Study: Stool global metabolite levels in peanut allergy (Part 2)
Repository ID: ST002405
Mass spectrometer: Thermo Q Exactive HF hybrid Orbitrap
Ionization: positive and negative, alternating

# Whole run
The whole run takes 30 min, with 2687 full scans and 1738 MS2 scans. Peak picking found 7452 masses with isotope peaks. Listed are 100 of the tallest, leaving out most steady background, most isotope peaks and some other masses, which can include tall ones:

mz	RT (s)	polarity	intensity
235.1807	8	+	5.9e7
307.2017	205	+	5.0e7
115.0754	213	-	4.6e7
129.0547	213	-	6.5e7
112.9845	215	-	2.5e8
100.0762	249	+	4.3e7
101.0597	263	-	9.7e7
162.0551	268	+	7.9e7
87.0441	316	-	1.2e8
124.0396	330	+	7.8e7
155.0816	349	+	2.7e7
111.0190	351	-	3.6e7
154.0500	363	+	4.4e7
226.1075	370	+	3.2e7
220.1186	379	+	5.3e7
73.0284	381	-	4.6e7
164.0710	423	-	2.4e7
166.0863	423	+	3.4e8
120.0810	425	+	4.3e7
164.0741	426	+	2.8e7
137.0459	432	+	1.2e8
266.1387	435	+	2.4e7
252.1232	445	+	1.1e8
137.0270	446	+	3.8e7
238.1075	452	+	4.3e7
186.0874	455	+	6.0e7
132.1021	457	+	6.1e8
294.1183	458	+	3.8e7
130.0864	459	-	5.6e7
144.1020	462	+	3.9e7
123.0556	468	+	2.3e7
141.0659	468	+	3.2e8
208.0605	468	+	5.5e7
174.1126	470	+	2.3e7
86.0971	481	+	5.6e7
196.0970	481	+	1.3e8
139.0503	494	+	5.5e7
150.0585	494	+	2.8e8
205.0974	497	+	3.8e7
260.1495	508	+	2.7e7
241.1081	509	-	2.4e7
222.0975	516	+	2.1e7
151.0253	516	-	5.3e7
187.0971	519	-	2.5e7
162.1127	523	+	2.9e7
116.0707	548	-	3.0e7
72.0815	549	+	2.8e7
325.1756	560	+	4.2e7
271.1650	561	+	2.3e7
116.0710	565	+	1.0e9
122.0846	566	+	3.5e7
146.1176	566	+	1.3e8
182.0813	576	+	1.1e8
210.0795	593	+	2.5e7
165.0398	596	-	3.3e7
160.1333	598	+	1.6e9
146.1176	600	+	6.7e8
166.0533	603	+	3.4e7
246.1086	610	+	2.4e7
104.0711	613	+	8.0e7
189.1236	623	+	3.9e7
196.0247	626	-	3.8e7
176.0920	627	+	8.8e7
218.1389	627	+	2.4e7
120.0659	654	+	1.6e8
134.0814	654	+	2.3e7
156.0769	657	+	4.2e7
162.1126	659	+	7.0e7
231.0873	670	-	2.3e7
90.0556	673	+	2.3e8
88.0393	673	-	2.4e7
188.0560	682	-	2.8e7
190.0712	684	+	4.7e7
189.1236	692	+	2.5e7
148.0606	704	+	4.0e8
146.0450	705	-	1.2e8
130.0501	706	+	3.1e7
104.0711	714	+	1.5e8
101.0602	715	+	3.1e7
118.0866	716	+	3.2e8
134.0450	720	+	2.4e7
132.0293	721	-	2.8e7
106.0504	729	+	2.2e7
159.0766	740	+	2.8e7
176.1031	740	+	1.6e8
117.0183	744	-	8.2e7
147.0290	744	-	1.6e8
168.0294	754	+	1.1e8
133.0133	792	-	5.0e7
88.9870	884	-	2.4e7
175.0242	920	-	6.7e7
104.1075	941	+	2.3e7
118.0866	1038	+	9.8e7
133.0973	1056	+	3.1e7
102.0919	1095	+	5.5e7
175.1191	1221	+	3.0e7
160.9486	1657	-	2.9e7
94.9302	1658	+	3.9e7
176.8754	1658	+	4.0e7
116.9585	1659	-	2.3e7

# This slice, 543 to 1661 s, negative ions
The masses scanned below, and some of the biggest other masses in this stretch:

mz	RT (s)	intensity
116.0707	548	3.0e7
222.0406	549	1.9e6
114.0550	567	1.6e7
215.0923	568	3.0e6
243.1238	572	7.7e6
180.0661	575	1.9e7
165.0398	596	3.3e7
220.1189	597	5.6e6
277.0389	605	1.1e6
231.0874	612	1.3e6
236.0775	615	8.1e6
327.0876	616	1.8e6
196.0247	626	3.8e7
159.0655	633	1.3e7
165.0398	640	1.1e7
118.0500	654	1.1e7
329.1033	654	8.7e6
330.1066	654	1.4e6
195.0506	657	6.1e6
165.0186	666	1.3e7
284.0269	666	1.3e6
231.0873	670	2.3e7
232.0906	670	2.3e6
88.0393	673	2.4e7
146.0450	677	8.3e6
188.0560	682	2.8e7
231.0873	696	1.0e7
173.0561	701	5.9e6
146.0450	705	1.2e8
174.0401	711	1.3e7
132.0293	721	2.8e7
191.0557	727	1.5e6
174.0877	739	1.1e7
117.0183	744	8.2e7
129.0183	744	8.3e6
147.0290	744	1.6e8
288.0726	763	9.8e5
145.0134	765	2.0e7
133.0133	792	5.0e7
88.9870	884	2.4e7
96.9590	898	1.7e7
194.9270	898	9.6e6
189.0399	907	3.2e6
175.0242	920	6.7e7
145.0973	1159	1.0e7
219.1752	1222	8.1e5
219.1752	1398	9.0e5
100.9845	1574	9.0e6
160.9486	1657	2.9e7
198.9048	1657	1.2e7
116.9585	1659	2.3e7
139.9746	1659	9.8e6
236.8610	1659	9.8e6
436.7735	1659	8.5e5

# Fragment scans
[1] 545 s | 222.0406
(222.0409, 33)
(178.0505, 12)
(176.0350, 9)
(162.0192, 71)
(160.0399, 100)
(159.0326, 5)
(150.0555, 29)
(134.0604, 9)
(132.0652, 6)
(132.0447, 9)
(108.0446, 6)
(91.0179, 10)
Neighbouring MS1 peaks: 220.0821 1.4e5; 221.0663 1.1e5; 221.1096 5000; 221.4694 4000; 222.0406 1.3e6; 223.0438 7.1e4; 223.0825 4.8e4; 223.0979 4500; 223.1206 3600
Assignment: Ion formula C10H8NO5-; adduct and structure open.
Peak formulas, by exact mass: 150.0555: C8H8NO2- (C2O3 lost) | 160.0399: C9H6NO2- (CH2O3 lost) | 176.0350: C9H6NO3- (CH2O2 lost) | 178.0505: C9H8NO3- (CO2 lost) | 222.0409: C10H8NO5- (precursor)

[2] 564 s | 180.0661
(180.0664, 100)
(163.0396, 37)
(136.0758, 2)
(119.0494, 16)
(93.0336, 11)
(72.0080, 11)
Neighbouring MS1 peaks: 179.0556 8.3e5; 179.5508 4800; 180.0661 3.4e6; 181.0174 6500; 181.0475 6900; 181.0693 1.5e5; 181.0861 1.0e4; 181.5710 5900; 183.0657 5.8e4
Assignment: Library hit: Tyrosine; C9H11NO3; [M-H]-; NC(Cc1ccc(O)cc1)C(=O)O. Isomers are not excluded.
Peak formulas, by exact mass: 163.0396: C9H7O3- (NH3 lost) | 180.0664: C9H10NO3- (precursor)

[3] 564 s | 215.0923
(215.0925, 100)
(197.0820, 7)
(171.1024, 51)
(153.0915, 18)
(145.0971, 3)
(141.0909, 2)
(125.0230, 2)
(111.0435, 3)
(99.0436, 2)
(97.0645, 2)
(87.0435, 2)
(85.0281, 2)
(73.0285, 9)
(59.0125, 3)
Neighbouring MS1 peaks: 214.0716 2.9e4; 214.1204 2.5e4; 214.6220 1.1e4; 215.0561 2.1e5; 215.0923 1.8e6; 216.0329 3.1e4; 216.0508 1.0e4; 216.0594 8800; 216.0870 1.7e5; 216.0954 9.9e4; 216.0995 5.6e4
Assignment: Tentative composition C10H15O5-. The call may need more than this one scan.
Peak formulas, by exact mass: 153.0915: C9H13O2- (CH2O3 lost) | 171.1024: C9H15O3- (CO2 lost) | 197.0820: C10H13O4- (H2O lost) | 215.0925: C10H15O5- (precursor)

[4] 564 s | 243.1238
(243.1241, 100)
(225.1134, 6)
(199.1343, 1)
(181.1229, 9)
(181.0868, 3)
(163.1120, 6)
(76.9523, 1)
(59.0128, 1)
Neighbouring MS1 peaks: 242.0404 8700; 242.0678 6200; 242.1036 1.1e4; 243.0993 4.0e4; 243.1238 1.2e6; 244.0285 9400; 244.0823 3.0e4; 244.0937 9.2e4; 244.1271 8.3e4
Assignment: Ion formula C12H19O5-; adduct and structure open.
Peak formulas, by exact mass: 181.0868: C10H13O3- (C2H6O2 lost) | 181.1229: C11H17O2- (CH2O3 lost) | 199.1343: C11H19O3- (CO2 lost) | 225.1134: C12H17O4- (H2O lost) | 243.1241: C12H19O5- (precursor)

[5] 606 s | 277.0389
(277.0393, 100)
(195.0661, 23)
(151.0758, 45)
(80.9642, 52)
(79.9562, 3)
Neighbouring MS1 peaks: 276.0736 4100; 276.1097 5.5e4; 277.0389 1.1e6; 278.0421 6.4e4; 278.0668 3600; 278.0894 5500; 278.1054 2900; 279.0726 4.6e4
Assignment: Tentative composition C10H13O7S-.
Peak formulas, by exact mass: 151.0758: C9H11O2- | 195.0661: C10H11O4- (H2O3S lost) | 277.0393: C10H13O7S- (precursor)

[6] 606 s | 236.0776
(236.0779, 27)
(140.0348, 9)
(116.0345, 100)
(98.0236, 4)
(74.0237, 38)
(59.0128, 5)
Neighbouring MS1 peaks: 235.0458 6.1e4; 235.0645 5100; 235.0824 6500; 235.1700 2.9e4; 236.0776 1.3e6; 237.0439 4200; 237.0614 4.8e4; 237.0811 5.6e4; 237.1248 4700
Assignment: Mass differences fit C6H10O5 to 74.0237. Formula: undetermined. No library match.

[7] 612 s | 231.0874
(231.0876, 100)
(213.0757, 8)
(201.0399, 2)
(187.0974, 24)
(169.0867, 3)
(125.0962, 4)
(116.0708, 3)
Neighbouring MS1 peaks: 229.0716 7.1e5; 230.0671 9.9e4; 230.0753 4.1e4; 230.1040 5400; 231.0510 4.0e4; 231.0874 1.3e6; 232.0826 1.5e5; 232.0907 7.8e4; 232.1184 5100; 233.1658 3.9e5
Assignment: Likely formula C10H16O6 ([M-H]-, ion C10H15O6-).
Peak formulas, by exact mass: 169.0867: C9H13O3- (CH2O3 lost) | 187.0974: C9H15O4- (CO2 lost) | 201.0399: C8H9O6- (C2H6 lost) | 231.0876: C10H15O6- (precursor)
Ranked candidates for C10H16O6 [M-H]-: 0.08 heptane-1,3,6-tricarboxylic acid, CC(CCC(CCC(=O)O)C(=O)O)C(=O)O | 0.08 2,2-dimethylpentane-1,3,5-tricarboxylic acid, CC(C)(CC(=O)O)C(CCC(=O)O)C(=O)O | 0.04 1-methylhexane-1,3,6-tricarboxylic acid, CC(CC(CCCC(=O)O)C(=O)O)C(=O)O | 0.80 other

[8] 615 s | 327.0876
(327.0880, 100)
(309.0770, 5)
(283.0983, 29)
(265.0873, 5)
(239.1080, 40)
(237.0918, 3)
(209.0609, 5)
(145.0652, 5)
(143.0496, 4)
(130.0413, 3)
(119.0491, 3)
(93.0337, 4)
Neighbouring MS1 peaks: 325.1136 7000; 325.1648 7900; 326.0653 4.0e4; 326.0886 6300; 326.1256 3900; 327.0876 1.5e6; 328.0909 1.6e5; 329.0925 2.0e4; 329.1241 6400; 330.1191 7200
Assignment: Likely formula C18H16O6 ([M-H]-, ion C18H15O6-).
Peak formulas, by exact mass: 143.0496: C10H7O- | 145.0652: C10H9O- | 209.0609: C14H9O2- | 237.0918: C16H13O2- (C2H2O4 lost) | 239.1080: C16H15O2- (C2O4 lost) | 265.0873: C17H13O3- (CH2O3 lost) | 283.0983: C17H15O4- (CO2 lost) | 309.0770: C18H13O5- (H2O lost) | 327.0880: C18H15O6- (precursor)
Ranked candidates for C18H16O6 [M-H]-: 0.28 2,4-bis(4-hydroxyphenyl)cyclobutane-1,3-dicarboxylic acid, O=C(O)C1C(c2ccc(O)cc2)C(C(=O)O)C1c1ccc(O)cc1 | 0.08 O=C(O)C1C(C(=O)O)C(c2ccc(O)cc2)C1c1ccc(O)cc1 | 0.06 2,4-bis(3-hydroxyphenyl)cyclobutane-1,3-dicarboxylic acid, O=C(O)C1C(c2cccc(O)c2)C(C(=O)O)C1c1cccc(O)c1 | 0.04 2,4-bis(2-hydroxyphenyl)cyclobutane-1,3-dicarboxylic acid, O=C(O)C1C(c2ccccc2O)C(C(=O)O)C1c1ccccc1O | 0.54 other

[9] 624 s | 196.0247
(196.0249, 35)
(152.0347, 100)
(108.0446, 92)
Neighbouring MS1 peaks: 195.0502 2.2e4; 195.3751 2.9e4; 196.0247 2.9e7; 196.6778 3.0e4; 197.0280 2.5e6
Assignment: Likely formula C8H7NO5 ([M-H]-, ion C8H6NO5-). A better scan would help confirm this.
Peak formulas, by exact mass: 152.0347: C7H6NO3- (CO2 lost) | 196.0249: C8H6NO5- (precursor)

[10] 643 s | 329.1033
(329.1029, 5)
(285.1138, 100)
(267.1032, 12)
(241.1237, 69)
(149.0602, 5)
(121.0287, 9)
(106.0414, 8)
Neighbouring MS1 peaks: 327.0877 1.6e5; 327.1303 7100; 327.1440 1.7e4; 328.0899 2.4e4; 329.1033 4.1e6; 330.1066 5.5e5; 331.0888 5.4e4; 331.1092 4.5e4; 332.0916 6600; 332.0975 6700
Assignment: Likely formula C18H18O6 ([M-H]-, ion C18H17O6-).
Peak formulas, by exact mass: 149.0602: C9H9O2- | 241.1237: C16H17O2- (C2O4 lost) | 267.1032: C17H15O3- (CH2O3 lost) | 285.1138: C17H17O4- (CO2 lost) | 329.1029: C18H17O6- (precursor)
Ranked candidates for C18H18O6 [M-H]-: 0.11 O=C(O)c1c(O)cccc1CCCCc1cccc(O)c1C(=O)O (in silico) | 0.07 O=C(O)c1ccc(O)cc1CCCCc1cc(O)ccc1C(=O)O | 0.03 O=C(O)C(Cc1cccc(O)c1)C(Cc1cccc(O)c1)C(=O)O (in silico) | 0.79 other

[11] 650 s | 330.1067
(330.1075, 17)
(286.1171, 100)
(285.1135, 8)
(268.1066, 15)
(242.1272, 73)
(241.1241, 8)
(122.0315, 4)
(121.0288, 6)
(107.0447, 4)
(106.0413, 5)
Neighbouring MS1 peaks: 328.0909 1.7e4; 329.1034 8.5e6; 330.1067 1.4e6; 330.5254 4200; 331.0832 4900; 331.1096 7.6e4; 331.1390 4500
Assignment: Ion formula C18H17O6-; adduct and structure open. What was isolated is the M+1 isotope of that ion.

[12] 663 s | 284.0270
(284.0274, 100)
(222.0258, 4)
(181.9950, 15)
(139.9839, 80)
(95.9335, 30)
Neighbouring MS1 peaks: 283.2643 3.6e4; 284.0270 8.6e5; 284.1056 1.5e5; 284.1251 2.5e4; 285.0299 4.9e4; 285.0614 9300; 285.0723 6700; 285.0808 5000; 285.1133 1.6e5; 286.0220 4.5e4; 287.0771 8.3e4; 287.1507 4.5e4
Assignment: Reads as inorganic or metal-containing ion.

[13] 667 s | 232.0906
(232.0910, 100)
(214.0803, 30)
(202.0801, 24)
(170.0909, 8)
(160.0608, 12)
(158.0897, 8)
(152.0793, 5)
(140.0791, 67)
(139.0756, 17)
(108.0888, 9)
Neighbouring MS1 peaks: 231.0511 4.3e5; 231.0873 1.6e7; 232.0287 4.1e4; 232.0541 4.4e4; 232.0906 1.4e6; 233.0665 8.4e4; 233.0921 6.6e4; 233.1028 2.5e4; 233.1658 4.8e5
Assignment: Tentative composition C10H15O6-. What was isolated is the M+1 isotope of that ion.

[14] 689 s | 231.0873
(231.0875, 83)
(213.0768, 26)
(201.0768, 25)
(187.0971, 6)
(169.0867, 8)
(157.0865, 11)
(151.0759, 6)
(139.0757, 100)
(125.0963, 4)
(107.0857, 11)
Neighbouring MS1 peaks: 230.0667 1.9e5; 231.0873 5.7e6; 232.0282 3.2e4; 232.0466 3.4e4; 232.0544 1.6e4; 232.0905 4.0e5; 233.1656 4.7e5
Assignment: Mass differences fit H2O to 213.0768, CH2O to 201.0768, C2H2O3 to 157.0865. Formula: undetermined. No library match.

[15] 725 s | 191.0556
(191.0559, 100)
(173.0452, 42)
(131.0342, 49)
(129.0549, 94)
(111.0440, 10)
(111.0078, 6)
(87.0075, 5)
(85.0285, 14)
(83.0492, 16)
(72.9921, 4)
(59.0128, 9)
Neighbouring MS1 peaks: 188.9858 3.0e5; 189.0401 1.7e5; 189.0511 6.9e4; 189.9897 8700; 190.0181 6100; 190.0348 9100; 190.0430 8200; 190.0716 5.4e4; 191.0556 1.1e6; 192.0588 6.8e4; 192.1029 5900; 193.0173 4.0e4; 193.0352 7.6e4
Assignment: Tentative composition C7H11O6-. The call may need more than this one scan.

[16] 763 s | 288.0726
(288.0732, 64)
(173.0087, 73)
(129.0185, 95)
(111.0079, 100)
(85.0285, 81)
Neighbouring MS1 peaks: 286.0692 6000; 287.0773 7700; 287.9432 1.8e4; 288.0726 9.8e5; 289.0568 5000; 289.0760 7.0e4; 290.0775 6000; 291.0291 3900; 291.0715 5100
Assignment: Tentative composition C11H14NO8-.

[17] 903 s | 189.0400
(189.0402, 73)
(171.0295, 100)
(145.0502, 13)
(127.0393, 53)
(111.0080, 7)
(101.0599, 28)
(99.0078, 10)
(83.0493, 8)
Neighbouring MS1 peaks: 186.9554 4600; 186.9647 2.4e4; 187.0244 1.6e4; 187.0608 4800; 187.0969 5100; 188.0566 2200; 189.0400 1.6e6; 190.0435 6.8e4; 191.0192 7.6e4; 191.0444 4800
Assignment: Mass differences fit H2O to 171.0295, CO2 to 145.0502. Formula: undetermined. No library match.

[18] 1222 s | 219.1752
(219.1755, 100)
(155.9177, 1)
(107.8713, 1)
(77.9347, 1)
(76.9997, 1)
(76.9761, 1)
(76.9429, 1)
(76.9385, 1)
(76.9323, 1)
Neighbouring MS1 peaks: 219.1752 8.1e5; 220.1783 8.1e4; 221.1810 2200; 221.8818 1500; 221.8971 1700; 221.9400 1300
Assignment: Tentative composition C15H23O-. A better scan would help confirm this.

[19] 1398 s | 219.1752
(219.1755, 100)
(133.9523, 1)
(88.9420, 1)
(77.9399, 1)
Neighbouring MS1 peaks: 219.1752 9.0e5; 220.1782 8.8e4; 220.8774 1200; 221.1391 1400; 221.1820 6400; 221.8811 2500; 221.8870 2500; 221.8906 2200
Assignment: Tentative composition C15H23O-.

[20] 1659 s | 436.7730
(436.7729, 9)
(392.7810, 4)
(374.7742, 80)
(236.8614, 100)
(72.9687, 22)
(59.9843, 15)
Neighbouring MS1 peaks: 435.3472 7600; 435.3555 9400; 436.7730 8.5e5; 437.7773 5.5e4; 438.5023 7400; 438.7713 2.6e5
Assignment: Reads as inorganic or metal-containing ion.

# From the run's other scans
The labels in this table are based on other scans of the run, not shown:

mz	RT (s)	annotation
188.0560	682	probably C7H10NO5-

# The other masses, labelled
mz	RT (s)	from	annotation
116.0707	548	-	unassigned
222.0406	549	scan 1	C10H8NO5-
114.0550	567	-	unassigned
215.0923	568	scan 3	tentatively C10H15O5-
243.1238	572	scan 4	C12H19O5-
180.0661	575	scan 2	putatively Tyrosine, C9H11NO3 [M-H]-
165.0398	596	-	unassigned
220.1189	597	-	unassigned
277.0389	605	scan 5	tentatively C10H13O7S-
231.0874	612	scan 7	probably C10H16O6 [M-H]-
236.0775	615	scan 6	unassigned
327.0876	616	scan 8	probably C18H16O6 [M-H]-
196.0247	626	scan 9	probably C8H7NO5 [M-H]-
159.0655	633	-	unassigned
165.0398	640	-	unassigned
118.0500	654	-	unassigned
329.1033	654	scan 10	probably C18H18O6 [M-H]-
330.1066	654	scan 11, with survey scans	probably an isotope peak of 329.1033
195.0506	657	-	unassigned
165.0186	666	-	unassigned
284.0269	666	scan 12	probably an inorganic or metal-containing ion
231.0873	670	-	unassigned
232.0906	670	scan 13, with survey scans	probably an isotope peak of 231.0873
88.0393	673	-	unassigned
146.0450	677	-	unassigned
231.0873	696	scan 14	unassigned
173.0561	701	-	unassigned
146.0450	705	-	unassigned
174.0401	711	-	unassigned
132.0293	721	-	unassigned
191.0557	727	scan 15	tentatively C7H11O6-
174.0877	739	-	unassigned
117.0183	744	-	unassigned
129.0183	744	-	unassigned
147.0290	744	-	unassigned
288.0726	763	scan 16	tentatively C11H14NO8-
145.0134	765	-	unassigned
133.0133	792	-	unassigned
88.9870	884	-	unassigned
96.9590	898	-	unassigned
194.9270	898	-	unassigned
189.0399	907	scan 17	unassigned
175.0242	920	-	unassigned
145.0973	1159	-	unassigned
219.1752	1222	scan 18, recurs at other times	tentatively C15H23O- (perhaps background, or a peak's tail)
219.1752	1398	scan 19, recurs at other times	tentatively C15H23O- (perhaps background, or a peak's tail)
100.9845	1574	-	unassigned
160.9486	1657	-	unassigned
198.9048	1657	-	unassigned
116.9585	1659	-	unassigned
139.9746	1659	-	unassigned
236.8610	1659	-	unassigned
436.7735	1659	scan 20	probably an inorganic or metal-containing ion